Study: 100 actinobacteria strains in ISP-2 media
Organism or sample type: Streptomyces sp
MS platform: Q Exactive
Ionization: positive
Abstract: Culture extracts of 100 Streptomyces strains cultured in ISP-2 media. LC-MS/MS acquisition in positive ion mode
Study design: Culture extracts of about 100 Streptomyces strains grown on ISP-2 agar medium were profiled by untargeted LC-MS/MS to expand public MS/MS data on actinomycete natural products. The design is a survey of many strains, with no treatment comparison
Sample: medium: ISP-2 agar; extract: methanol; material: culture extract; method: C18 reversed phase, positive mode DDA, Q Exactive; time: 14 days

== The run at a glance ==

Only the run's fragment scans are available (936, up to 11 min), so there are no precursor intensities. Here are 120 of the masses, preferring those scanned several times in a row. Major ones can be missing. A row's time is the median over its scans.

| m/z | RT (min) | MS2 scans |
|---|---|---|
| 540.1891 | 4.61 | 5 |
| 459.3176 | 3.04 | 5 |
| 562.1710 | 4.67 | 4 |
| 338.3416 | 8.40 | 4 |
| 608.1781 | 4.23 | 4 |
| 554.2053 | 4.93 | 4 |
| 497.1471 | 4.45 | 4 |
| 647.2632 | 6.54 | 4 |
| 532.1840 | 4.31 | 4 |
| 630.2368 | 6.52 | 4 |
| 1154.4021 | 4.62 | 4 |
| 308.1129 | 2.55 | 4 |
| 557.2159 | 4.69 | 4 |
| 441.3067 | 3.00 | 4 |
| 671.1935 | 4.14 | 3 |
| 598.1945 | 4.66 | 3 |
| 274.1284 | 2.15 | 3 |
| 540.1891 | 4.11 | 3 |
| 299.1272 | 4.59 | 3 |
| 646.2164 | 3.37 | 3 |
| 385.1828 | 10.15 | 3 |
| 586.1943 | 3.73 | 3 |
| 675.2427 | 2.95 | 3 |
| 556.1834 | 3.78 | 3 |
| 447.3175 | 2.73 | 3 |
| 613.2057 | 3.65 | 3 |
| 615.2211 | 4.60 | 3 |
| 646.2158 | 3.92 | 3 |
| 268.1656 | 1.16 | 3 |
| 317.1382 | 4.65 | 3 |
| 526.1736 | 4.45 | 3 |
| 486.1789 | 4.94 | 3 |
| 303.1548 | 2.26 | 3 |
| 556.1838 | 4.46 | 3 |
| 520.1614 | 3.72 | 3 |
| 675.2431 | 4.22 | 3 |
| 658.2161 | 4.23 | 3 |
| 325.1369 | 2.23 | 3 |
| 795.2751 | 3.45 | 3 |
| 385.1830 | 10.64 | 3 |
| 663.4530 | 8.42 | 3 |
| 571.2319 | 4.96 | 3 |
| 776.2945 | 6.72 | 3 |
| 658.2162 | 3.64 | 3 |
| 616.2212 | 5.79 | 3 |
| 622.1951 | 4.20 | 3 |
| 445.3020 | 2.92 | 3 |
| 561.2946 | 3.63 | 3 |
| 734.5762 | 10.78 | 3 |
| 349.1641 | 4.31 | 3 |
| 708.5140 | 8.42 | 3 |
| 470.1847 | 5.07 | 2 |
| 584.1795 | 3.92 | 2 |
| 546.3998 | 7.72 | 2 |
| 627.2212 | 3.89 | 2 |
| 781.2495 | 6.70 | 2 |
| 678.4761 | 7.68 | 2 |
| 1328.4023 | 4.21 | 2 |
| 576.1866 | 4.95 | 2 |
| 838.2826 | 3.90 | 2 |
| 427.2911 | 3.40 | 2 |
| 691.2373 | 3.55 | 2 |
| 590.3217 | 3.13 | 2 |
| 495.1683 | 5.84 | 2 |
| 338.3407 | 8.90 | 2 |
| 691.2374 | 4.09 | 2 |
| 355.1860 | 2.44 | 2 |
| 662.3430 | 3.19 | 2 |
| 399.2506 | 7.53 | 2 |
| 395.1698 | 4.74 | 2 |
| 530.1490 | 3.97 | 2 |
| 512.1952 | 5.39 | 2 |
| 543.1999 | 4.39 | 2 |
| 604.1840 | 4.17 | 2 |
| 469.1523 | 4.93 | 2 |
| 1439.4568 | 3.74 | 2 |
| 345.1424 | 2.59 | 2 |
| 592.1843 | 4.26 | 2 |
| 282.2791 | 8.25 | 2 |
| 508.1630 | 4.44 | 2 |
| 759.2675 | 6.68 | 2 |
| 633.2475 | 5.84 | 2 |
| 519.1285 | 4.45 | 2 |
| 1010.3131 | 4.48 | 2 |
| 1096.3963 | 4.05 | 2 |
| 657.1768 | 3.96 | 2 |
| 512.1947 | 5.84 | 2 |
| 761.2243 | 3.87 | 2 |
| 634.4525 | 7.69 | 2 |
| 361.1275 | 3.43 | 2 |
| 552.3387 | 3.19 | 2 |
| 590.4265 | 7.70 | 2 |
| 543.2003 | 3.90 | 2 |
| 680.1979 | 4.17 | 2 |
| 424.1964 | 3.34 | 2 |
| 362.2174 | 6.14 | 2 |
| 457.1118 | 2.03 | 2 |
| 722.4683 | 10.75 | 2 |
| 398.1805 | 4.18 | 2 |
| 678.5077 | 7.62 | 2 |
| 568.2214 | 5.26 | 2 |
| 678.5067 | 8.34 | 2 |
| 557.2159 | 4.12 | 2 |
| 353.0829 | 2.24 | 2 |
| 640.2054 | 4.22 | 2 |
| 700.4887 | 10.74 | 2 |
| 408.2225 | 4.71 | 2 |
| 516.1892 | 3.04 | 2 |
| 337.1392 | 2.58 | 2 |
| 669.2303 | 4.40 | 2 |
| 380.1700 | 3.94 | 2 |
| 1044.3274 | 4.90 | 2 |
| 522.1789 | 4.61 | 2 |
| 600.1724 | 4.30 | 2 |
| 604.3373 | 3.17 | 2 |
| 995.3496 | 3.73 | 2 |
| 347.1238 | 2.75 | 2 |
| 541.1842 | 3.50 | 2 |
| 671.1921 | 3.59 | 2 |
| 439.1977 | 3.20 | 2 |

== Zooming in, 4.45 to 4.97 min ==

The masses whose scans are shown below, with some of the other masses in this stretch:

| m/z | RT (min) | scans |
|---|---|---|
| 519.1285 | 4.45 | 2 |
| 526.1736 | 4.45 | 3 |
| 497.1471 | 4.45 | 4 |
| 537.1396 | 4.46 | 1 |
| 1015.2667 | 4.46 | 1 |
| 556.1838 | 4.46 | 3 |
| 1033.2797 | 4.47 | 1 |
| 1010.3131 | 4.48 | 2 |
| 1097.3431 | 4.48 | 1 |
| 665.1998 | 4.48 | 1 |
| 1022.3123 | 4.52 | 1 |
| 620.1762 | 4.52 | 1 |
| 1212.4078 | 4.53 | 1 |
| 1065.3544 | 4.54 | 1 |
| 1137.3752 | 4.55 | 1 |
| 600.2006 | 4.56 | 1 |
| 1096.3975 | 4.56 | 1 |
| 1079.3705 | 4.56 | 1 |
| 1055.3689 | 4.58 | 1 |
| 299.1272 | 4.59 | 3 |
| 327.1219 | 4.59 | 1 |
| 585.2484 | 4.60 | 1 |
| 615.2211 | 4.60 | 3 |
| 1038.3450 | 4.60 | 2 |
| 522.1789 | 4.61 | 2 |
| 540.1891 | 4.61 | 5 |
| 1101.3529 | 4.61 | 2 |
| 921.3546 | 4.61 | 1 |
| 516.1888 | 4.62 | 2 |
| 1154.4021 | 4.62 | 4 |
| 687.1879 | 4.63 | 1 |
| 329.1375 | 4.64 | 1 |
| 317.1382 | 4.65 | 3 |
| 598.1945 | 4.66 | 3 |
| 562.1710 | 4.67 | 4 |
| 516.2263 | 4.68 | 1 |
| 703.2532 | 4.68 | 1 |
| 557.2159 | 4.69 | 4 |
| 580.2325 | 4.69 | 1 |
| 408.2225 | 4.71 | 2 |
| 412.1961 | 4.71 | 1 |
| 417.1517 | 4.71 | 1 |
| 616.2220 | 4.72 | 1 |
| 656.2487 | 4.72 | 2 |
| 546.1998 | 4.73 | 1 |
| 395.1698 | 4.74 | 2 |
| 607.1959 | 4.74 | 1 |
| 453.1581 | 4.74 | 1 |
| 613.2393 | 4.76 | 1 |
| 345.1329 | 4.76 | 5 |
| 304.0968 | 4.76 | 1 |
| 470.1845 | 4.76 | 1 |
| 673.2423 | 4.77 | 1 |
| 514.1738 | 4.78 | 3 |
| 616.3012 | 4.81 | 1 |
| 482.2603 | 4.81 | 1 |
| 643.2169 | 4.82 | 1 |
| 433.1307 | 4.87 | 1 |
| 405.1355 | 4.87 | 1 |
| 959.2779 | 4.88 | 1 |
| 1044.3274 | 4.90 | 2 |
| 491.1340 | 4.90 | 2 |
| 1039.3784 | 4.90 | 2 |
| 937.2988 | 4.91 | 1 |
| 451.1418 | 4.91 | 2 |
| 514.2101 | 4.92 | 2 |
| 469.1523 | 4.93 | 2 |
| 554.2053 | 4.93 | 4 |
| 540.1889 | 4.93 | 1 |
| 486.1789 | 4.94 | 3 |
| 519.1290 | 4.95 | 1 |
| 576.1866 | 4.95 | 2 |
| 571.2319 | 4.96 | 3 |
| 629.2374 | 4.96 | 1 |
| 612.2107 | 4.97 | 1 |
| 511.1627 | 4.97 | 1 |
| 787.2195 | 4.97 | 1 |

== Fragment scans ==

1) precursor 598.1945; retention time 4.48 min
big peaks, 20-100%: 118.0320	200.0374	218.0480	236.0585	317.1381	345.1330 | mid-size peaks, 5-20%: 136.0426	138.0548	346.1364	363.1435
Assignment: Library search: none. Ranked ion formulas (unconfirmed): C27H36NO12S+, score 0.10.

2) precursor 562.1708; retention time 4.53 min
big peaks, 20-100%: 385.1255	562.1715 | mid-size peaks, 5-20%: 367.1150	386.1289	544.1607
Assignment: Best ion formula, uncertain: C25H33NNaO10S+. This ion alone may not settle the call.
Peak assignments:
  562.1715 precursor
  544.1607 C25H31NNaO9S+ (loss of H2O)
  385.1255 C19H22NaO7+ (loss of C6H11NO3S)
  367.1150 C19H20NaO6+ (loss of C6H13NO4S)

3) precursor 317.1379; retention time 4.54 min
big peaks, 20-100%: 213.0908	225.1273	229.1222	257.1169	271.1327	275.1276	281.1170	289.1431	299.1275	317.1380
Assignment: Composition C18H21O5+; not identified further.
Peak assignments:
  299.1275 C18H19O4+ (loss of H2O)
  289.1431 C17H21O4+ (loss of CO)
  281.1170 C18H17O3+ (loss of 2 H2O)
  275.1276 C16H19O4+ (loss of C2H2O)
  271.1327 C17H19O3+ (loss of CH2O2)
  257.1169 C16H17O3+ (loss of C2H4O2)
  229.1222 C15H17O2+ (loss of C3H4O3)
  225.1273 C16H17O+ (loss of C2H4O4)
  213.0908 C14H13O2+ (loss of C4H8O3)

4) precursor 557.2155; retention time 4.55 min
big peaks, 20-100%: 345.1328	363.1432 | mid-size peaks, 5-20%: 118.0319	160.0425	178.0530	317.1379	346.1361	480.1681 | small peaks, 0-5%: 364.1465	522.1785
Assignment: Best ion formula, uncertain: C25H37N2O10S+.
Peak assignments:
  522.1785 C25H32NO9S+ (loss of H2O + NH3)
  480.1681 C23H30NO8S+ (loss of C2H7NO2)
  178.0530 C6H12NO3S+
  160.0425 C6H10NO2S+
  118.0319 C4H8NOS+

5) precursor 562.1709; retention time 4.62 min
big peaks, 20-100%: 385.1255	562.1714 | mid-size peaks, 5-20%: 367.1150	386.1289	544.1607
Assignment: Best ion formula, uncertain: C25H33NNaO10S+. This ion alone may not settle the call.
Peak assignments:
  562.1714 precursor
  544.1607 C25H31NNaO9S+ (loss of H2O)
  385.1255 C19H22NaO7+ (loss of C6H11NO3S)
  367.1150 C19H20NaO6+ (loss of C6H13NO4S)

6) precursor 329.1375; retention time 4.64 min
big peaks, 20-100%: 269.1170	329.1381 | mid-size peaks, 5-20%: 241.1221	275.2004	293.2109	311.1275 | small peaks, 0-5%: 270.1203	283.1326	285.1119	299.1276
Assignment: Best ion formula, uncertain: C19H21O5+.
Peak assignments:
  329.1381 precursor
  311.1275 C19H19O4+ (loss of H2O)
  299.1276 C18H19O4+ (loss of CH2O)
  285.1119 C17H17O4+ (loss of C2H4O)
  283.1326 C18H19O3+ (loss of CH2O2)
  269.1170 C17H17O3+ (loss of C2H4O2)
  241.1221 C16H17O2+ (loss of C3H4O3)

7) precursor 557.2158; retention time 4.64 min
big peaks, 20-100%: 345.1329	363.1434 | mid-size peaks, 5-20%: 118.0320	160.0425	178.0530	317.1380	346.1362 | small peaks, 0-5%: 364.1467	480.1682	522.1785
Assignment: Best ion formula, uncertain: C25H37N2O10S+.
Peak assignments:
  522.1785 C25H32NO9S+ (loss of H2O + NH3)
  480.1682 C23H30NO8S+ (loss of C2H7NO2)
  178.0530 C6H12NO3S+
  160.0425 C6H10NO2S+
  118.0320 C4H8NOS+

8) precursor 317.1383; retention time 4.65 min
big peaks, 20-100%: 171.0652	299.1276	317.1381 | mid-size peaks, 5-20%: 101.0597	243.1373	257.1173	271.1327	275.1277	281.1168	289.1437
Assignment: Composition C18H21O5+; not identified further.
Peak assignments:
  299.1276 C18H19O4+ (loss of H2O)
  289.1437 C17H21O4+ (loss of CO)
  281.1168 C18H17O3+ (loss of 2 H2O)
  275.1277 C16H19O4+ (loss of C2H2O)
  271.1327 C17H19O3+ (loss of CH2O2)
  257.1173 C16H17O3+ (loss of C2H4O2)
  243.1373 C16H19O2+ (loss of C2H2O3)
  171.0652 C8H11O4+ (loss of C10H10O)
  101.0597 C5H9O2+

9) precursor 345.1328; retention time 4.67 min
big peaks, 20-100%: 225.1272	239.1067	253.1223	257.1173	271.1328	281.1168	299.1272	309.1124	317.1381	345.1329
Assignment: Composition C19H21O6+; not identified further.
Peak assignments:
  309.1124 C19H17O4+ (loss of 2 H2O)
  299.1272 C18H19O4+ (loss of CH2O2)
  281.1168 C18H17O3+ (loss of CH2O2 + H2O)
  271.1328 C17H19O3+ (loss of C2H2O3)
  257.1173 C16H17O3+ (loss of C3H4O3)
  253.1223 C17H17O2+ (loss of C2H4O4)
  239.1067 C16H15O2+ (loss of C3H6O4)
  225.1272 C16H17O+ (loss of C3H4O5)

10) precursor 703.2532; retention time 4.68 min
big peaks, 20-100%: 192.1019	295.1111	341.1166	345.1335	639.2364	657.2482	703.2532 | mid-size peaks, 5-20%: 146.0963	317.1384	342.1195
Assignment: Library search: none. Formula: undetermined. Mass differences fit CH2O2 to 657.2482, CH2O2 + H2O to 639.2364. By mass alone: 146.0963 C10H12N+.

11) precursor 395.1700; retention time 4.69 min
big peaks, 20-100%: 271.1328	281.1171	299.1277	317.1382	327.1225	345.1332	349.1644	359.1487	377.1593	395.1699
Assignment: Composition C20H27O8+; not identified further.
Peak assignments:
  395.1699 precursor
  377.1593 C20H25O7+ (loss of H2O)
  359.1487 C20H23O6+ (loss of 2 H2O)
  349.1644 C19H25O6+ (loss of CH2O2)
  327.1225 C19H19O5+
  299.1277 C18H19O4+
  281.1171 C18H17O3+
  271.1328 C17H19O3+ (loss of C3H8O5)

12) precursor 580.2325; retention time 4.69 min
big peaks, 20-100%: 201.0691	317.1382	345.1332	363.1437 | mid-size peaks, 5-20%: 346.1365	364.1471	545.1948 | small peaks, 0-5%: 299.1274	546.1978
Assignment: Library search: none. Ranked ion formulas (unconfirmed): C35H34NO7+, score 0.63; C27H38N3O9S+, score 0.20. If C35H34NO7+: fragments: 545.1948 C35H29O6+, 299.1274 C18H19O4+, 201.0691 C16H9+. Mass differences fit H2O + NH3 to 545.1948.

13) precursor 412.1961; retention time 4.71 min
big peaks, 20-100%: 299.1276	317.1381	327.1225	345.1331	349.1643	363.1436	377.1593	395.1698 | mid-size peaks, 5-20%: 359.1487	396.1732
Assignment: Ion C20H30NO8+, likely [M+NH4]+ of C20H26O8; structure open.
Peak assignments:
  395.1698 C20H27O8+ (loss of NH3)
  377.1593 C20H25O7+ (loss of H2O + NH3)
  359.1487 C20H23O6+ (loss of 2 H2O + NH3)
  349.1643 C19H25O6+ (loss of CH5NO2)
  327.1225 C19H19O5+
  299.1276 C18H19O4+

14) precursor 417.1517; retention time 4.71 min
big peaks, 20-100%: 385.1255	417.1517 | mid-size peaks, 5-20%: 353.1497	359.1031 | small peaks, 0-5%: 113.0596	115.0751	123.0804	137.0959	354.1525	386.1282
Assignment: Elutes with scan 13, and the two masses fit one molecule, C20H26O8, as [M+NH4]+ there and [M+Na]+ here. So this ion is probably C20H26NaO8+.
Peak assignments:
  417.1517 precursor
  385.1255 C19H22NaO7+ (loss of CH4O)
  137.0959 C9H13O+
  123.0804 C8H11O+
  115.0751 C6H11O2+
  113.0596 C6H9O2+

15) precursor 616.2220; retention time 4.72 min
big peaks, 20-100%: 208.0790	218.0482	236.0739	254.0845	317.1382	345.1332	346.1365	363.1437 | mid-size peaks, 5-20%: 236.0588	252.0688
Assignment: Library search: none. Formula: undetermined.

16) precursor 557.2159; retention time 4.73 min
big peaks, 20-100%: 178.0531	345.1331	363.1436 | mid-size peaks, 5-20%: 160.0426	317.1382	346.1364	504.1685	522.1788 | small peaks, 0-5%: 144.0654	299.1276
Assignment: Best ion formula, uncertain: C25H37N2O10S+.
Peak assignments:
  522.1788 C25H32NO9S+ (loss of H2O + NH3)
  504.1685 C25H30NO8S+ (loss of 2 H2O + NH3)
  178.0531 C6H12NO3S+
  160.0426 C6H10NO2S+
  144.0654 C6H10NO3+

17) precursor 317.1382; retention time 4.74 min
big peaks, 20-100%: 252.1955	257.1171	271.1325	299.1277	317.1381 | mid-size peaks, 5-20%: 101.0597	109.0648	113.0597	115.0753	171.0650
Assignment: Composition C18H21O5+; not identified further.
Peak assignments:
  299.1277 C18H19O4+ (loss of H2O)
  271.1325 C17H19O3+ (loss of CH2O2)
  257.1171 C16H17O3+ (loss of C2H4O2)
  171.0650 C8H11O4+ (loss of C10H10O)
  115.0753 C6H11O2+
  113.0597 C6H9O2+
  109.0648 C7H9O+
  101.0597 C5H9O2+

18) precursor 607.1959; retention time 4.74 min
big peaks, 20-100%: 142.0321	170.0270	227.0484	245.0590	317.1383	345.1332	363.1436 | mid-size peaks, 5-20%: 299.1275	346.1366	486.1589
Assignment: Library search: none. Ranked ion formulas (unconfirmed): C28H35N2O11S+, score 0.25.

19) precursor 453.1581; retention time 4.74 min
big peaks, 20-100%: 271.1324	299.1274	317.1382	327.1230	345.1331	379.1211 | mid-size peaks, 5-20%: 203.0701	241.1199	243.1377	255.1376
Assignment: Ion C22H29O8S+, likely [M+H]+ of C22H28O8S; structure open.
Peak assignments:
  379.1211 C19H23O6S+ (loss of C3H6O2)
  327.1230 C19H19O5+
  299.1274 C18H19O4+ (loss of C4H10O4S)
  271.1324 C17H19O3+ (loss of C5H10O5S)
  255.1376 C17H19O2+ (loss of C5H10O6S)
  243.1377 C16H19O2+
  203.0701 C12H11O3+

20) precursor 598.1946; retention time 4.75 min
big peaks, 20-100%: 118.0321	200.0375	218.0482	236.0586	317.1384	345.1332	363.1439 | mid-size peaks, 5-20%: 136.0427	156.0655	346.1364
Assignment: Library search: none. Ranked ion formulas (unconfirmed): C27H36NO12S+, score 0.12.

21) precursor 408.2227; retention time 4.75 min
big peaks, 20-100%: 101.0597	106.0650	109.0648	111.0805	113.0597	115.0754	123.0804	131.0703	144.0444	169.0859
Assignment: Best ion formula, uncertain: C18H34NO9+.
Peak assignments:
  169.0859 C9H13O3+
  131.0703 C6H11O3+
  123.0804 C8H11O+
  115.0754 C6H11O2+
  113.0597 C6H9O2+
  111.0805 C7H11O+
  109.0648 C7H9O+
  101.0597 C5H9O2+

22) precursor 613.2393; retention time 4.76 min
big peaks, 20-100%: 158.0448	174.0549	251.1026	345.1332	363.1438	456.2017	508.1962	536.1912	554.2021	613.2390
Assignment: Best ion formula, uncertain: C31H37N2O11+.
Peak assignments:
  613.2390 precursor
  554.2021 C29H32NO10+ (loss of C2H5NO)
  536.1912 C29H30NO9+ (loss of C2H7NO2)
  508.1962 C28H30NO8+ (loss of C3H7NO3)
  456.2017 C25H30NO7+ (loss of C6H7NO4)
  251.1026 C12H15N2O4+
  174.0549 C10H8NO2+
  158.0448 C6H8NO4+

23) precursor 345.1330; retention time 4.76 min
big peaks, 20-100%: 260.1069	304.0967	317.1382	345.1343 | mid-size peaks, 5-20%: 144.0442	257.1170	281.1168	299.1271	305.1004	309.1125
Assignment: Best ion formula, uncertain: C19H21O6+.

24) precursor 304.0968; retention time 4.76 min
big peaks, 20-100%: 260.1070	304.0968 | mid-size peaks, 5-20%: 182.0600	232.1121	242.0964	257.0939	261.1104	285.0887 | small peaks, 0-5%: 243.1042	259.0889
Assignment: Ion C19H14NO3+, likely [M+H]+ of C19H13NO3; structure open.
Peak assignments:
  304.0968 precursor
  260.1070 C18H14NO+ (loss of CO2)
  242.0964 C18H12N+ (loss of CH2O3)
  232.1121 C17H14N+ (loss of C2O3)
  182.0600 C12H8NO+ (loss of C7H6O2)

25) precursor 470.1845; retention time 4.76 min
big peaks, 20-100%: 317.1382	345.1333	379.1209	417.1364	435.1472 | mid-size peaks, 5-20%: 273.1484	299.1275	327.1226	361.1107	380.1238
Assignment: Comes out with scan 19, and together they fit one molecule, C22H28O8S, as [M+H]+ there and [M+NH4]+ here. That would make the ion C22H32NO8S+.
Peak assignments:
  435.1472 C22H27O7S+ (loss of H2O + NH3)
  417.1364 C22H25O6S+ (loss of 2 H2O + NH3)
  379.1209 C19H23O6S+ (loss of C3H9NO2)
  361.1107 C19H21O5S+
  327.1226 C19H19O5+
  299.1275 C18H19O4+
  273.1484 C17H21O3+ (loss of C5H11NO5S)

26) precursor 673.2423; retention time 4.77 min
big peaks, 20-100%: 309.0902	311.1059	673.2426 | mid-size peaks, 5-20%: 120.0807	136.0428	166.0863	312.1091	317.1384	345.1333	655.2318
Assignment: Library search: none. Ranked ion formulas (unconfirmed): C33H41N2O11S+, score 0.32. By mass alone: 120.0807 C8H10N+.

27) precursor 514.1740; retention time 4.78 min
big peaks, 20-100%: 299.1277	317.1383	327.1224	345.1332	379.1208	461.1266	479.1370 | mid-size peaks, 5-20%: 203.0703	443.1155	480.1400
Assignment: Reads as metal adduct ion.

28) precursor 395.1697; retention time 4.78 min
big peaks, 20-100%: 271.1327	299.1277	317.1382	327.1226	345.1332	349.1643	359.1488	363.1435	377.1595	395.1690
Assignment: Appears at about the same time as scan 13, and the two masses fit one molecule, C20H26O8, as [M+NH4]+ there and [M+H]+ here. The ion is then C20H27O8+.
Peak assignments:
  395.1690 precursor
  377.1595 C20H25O7+ (loss of H2O)
  359.1488 C20H23O6+ (loss of 2 H2O)
  349.1643 C19H25O6+ (loss of CH2O2)
  327.1226 C19H19O5+
  299.1277 C18H19O4+
  271.1327 C17H19O3+ (loss of C3H8O5)

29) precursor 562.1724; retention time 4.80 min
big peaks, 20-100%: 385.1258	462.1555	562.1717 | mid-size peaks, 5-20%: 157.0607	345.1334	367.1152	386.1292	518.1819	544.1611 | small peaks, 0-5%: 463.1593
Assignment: Best ion formula, uncertain: C25H33NNaO10S+. This ion alone may not settle the call.
Peak assignments:
  562.1717 precursor
  544.1611 C25H31NNaO9S+ (loss of H2O)
  518.1819 C24H33NNaO8S+ (loss of CO2)
  385.1258 C19H22NaO7+ (loss of C6H11NO3S)
  367.1152 C19H20NaO6+ (loss of C6H13NO4S)

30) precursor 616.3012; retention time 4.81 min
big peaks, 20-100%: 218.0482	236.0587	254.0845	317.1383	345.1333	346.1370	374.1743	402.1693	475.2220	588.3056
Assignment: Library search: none. Formula: undetermined. Mass differences fit CO to 588.3056.

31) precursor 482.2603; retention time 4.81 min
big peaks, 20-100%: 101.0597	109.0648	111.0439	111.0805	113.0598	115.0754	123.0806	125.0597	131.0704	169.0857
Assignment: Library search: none. Ranked ion formulas (unconfirmed): C21H40NO11+, score 0.76. If C21H40NO11+: fragments: 169.0857 C9H13O3+, 131.0704 C6H11O3+, 125.0597 C7H9O2+, 123.0806 C8H11O+, 115.0754 C6H11O2+, 113.0598 C6H9O2+, 111.0805 C7H11O+, 111.0439 C6H7O2+, 109.0648 C7H9O+, 101.0597 C5H9O2+.

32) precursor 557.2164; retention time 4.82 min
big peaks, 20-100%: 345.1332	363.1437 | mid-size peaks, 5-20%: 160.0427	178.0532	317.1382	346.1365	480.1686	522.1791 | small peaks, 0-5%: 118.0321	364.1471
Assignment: Best ion formula, uncertain: C25H37N2O10S+.
Peak assignments:
  522.1791 C25H32NO9S+ (loss of H2O + NH3)
  480.1686 C23H30NO8S+ (loss of C2H7NO2)
  178.0532 C6H12NO3S+
  160.0427 C6H10NO2S+
  118.0321 C4H8NOS+

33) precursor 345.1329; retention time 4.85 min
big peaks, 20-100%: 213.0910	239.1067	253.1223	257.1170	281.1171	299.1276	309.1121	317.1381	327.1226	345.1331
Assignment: Composition C19H21O6+; not identified further.
Peak assignments:
  327.1226 C19H19O5+ (loss of H2O)
  309.1121 C19H17O4+ (loss of 2 H2O)
  299.1276 C18H19O4+ (loss of CH2O2)
  281.1171 C18H17O3+ (loss of CH2O2 + H2O)
  257.1170 C16H17O3+ (loss of C3H4O3)
  253.1223 C17H17O2+ (loss of C2H4O4)
  239.1067 C16H15O2+ (loss of C3H6O4)
  213.0910 C14H13O2+ (loss of C5H8O4)

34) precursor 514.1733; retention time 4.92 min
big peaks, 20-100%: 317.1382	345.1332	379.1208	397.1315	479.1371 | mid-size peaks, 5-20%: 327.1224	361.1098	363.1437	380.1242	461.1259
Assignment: Reads as metal adduct ion.

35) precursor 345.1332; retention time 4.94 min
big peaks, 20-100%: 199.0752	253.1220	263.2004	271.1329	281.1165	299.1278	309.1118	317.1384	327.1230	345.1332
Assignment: Composition C19H21O6+; not identified further.
Peak assignments:
  327.1230 C19H19O5+ (loss of H2O)
  309.1118 C19H17O4+ (loss of 2 H2O)
  299.1278 C18H19O4+ (loss of CH2O2)
  281.1165 C18H17O3+ (loss of CH2O2 + H2O)
  271.1329 C17H19O3+ (loss of C2H2O3)
  253.1220 C17H17O2+ (loss of C2H4O4)
  199.0752 C13H11O2+ (loss of C6H10O4)

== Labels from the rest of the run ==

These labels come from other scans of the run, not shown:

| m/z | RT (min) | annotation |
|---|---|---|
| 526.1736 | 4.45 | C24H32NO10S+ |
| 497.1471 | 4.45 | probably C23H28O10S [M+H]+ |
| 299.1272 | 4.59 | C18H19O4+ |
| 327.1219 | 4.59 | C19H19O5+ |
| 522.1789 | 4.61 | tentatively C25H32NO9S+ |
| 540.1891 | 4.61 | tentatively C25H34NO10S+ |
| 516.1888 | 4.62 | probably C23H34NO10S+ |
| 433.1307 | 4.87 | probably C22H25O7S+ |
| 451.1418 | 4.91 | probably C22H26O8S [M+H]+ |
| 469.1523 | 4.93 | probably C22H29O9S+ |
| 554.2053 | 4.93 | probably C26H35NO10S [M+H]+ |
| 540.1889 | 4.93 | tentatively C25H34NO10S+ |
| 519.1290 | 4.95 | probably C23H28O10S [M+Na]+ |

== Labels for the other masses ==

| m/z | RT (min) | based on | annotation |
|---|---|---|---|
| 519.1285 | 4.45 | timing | probably [M+Na]+ of the molecule that gives 497.1471 (C23H28O10S) |
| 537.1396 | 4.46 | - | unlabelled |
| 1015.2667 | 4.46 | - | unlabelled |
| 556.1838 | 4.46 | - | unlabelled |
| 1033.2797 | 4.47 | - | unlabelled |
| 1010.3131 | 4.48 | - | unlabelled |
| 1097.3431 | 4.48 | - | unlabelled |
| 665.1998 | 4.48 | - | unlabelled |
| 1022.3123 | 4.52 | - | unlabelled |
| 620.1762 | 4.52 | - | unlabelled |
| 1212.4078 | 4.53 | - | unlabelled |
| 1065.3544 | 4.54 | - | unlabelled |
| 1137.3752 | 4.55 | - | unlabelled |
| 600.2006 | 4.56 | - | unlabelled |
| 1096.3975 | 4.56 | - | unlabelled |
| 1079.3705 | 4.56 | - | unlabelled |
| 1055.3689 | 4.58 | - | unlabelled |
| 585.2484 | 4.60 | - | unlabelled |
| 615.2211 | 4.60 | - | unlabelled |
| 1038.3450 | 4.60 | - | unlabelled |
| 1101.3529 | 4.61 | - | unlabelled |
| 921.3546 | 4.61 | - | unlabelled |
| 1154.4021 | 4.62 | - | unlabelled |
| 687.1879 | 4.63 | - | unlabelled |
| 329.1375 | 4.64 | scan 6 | tentatively C19H21O5+ |
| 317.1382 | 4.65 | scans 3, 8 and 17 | C18H21O5+ |
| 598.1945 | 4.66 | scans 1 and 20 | unlabelled |
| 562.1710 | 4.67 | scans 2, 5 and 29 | tentatively C25H33NNaO10S+ |
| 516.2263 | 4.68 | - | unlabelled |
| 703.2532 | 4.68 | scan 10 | unlabelled |
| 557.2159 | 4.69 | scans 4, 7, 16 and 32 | tentatively C25H37N2O10S+ |
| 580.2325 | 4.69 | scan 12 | unlabelled |
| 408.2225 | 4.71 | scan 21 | tentatively C18H34NO9+ |
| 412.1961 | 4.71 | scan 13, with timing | probably [M+NH4]+ of the molecule that gives 395.1698 (C20H26O8) |
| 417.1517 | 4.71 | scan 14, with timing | probably [M+Na]+ of the molecule that gives 395.1698 (C20H26O8) |
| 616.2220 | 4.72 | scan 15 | unlabelled |
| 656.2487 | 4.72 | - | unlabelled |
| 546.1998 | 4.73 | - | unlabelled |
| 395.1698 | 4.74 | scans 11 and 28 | probably C20H26O8 [M+H]+ |
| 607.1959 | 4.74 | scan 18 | unlabelled |
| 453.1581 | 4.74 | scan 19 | probably C22H28O8S [M+H]+ |
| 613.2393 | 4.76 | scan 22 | tentatively C31H37N2O11+ |
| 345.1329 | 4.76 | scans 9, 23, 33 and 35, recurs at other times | C19H21O6+ (perhaps background, or a peak's tail) |
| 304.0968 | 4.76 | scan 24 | probably C19H13NO3 [M+H]+ |
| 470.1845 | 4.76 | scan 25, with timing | probably [M+NH4]+ of the molecule that gives 453.1581 (C22H28O8S) |
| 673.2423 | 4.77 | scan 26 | unlabelled |
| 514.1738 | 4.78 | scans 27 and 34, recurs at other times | probably a metal adduct ion (perhaps background, or a peak's tail) |
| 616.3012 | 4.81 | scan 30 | unlabelled |
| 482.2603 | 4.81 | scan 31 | unlabelled |
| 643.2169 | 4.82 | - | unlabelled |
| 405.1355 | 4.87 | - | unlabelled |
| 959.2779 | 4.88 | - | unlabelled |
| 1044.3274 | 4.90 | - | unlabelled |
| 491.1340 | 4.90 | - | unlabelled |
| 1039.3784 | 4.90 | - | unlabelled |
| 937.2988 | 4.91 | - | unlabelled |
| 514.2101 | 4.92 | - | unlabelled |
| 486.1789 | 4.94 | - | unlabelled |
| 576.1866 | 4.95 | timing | probably [M+Na]+ of the molecule that gives 554.2053 (C26H35NO10S) |
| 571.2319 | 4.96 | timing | probably [M+NH4]+ of the molecule that gives 554.2053 (C26H35NO10S) |
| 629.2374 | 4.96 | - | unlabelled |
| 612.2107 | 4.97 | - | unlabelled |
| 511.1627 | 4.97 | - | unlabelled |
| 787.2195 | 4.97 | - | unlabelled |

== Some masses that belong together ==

- At 4.45 min, 2 masses probably come from one molecule, C23H28O10S: 497.1471 [M+H]+ and 519.1285 [M+Na]+.
- At 4.74 min, 3 masses probably come from one molecule, C20H26O8: 395.1698 [M+H]+, 417.1517 [M+Na]+ and 412.1961 [M+NH4]+.
- At 4.74 min, 2 masses probably come from one molecule, C22H28O8S: 453.1581 [M+H]+ and 470.1845 [M+NH4]+.
- At 4.93 min, 3 masses probably come from one molecule, C26H35NO10S: 554.2053 [M+H]+, 576.1866 [M+Na]+ and 571.2319 [M+NH4]+.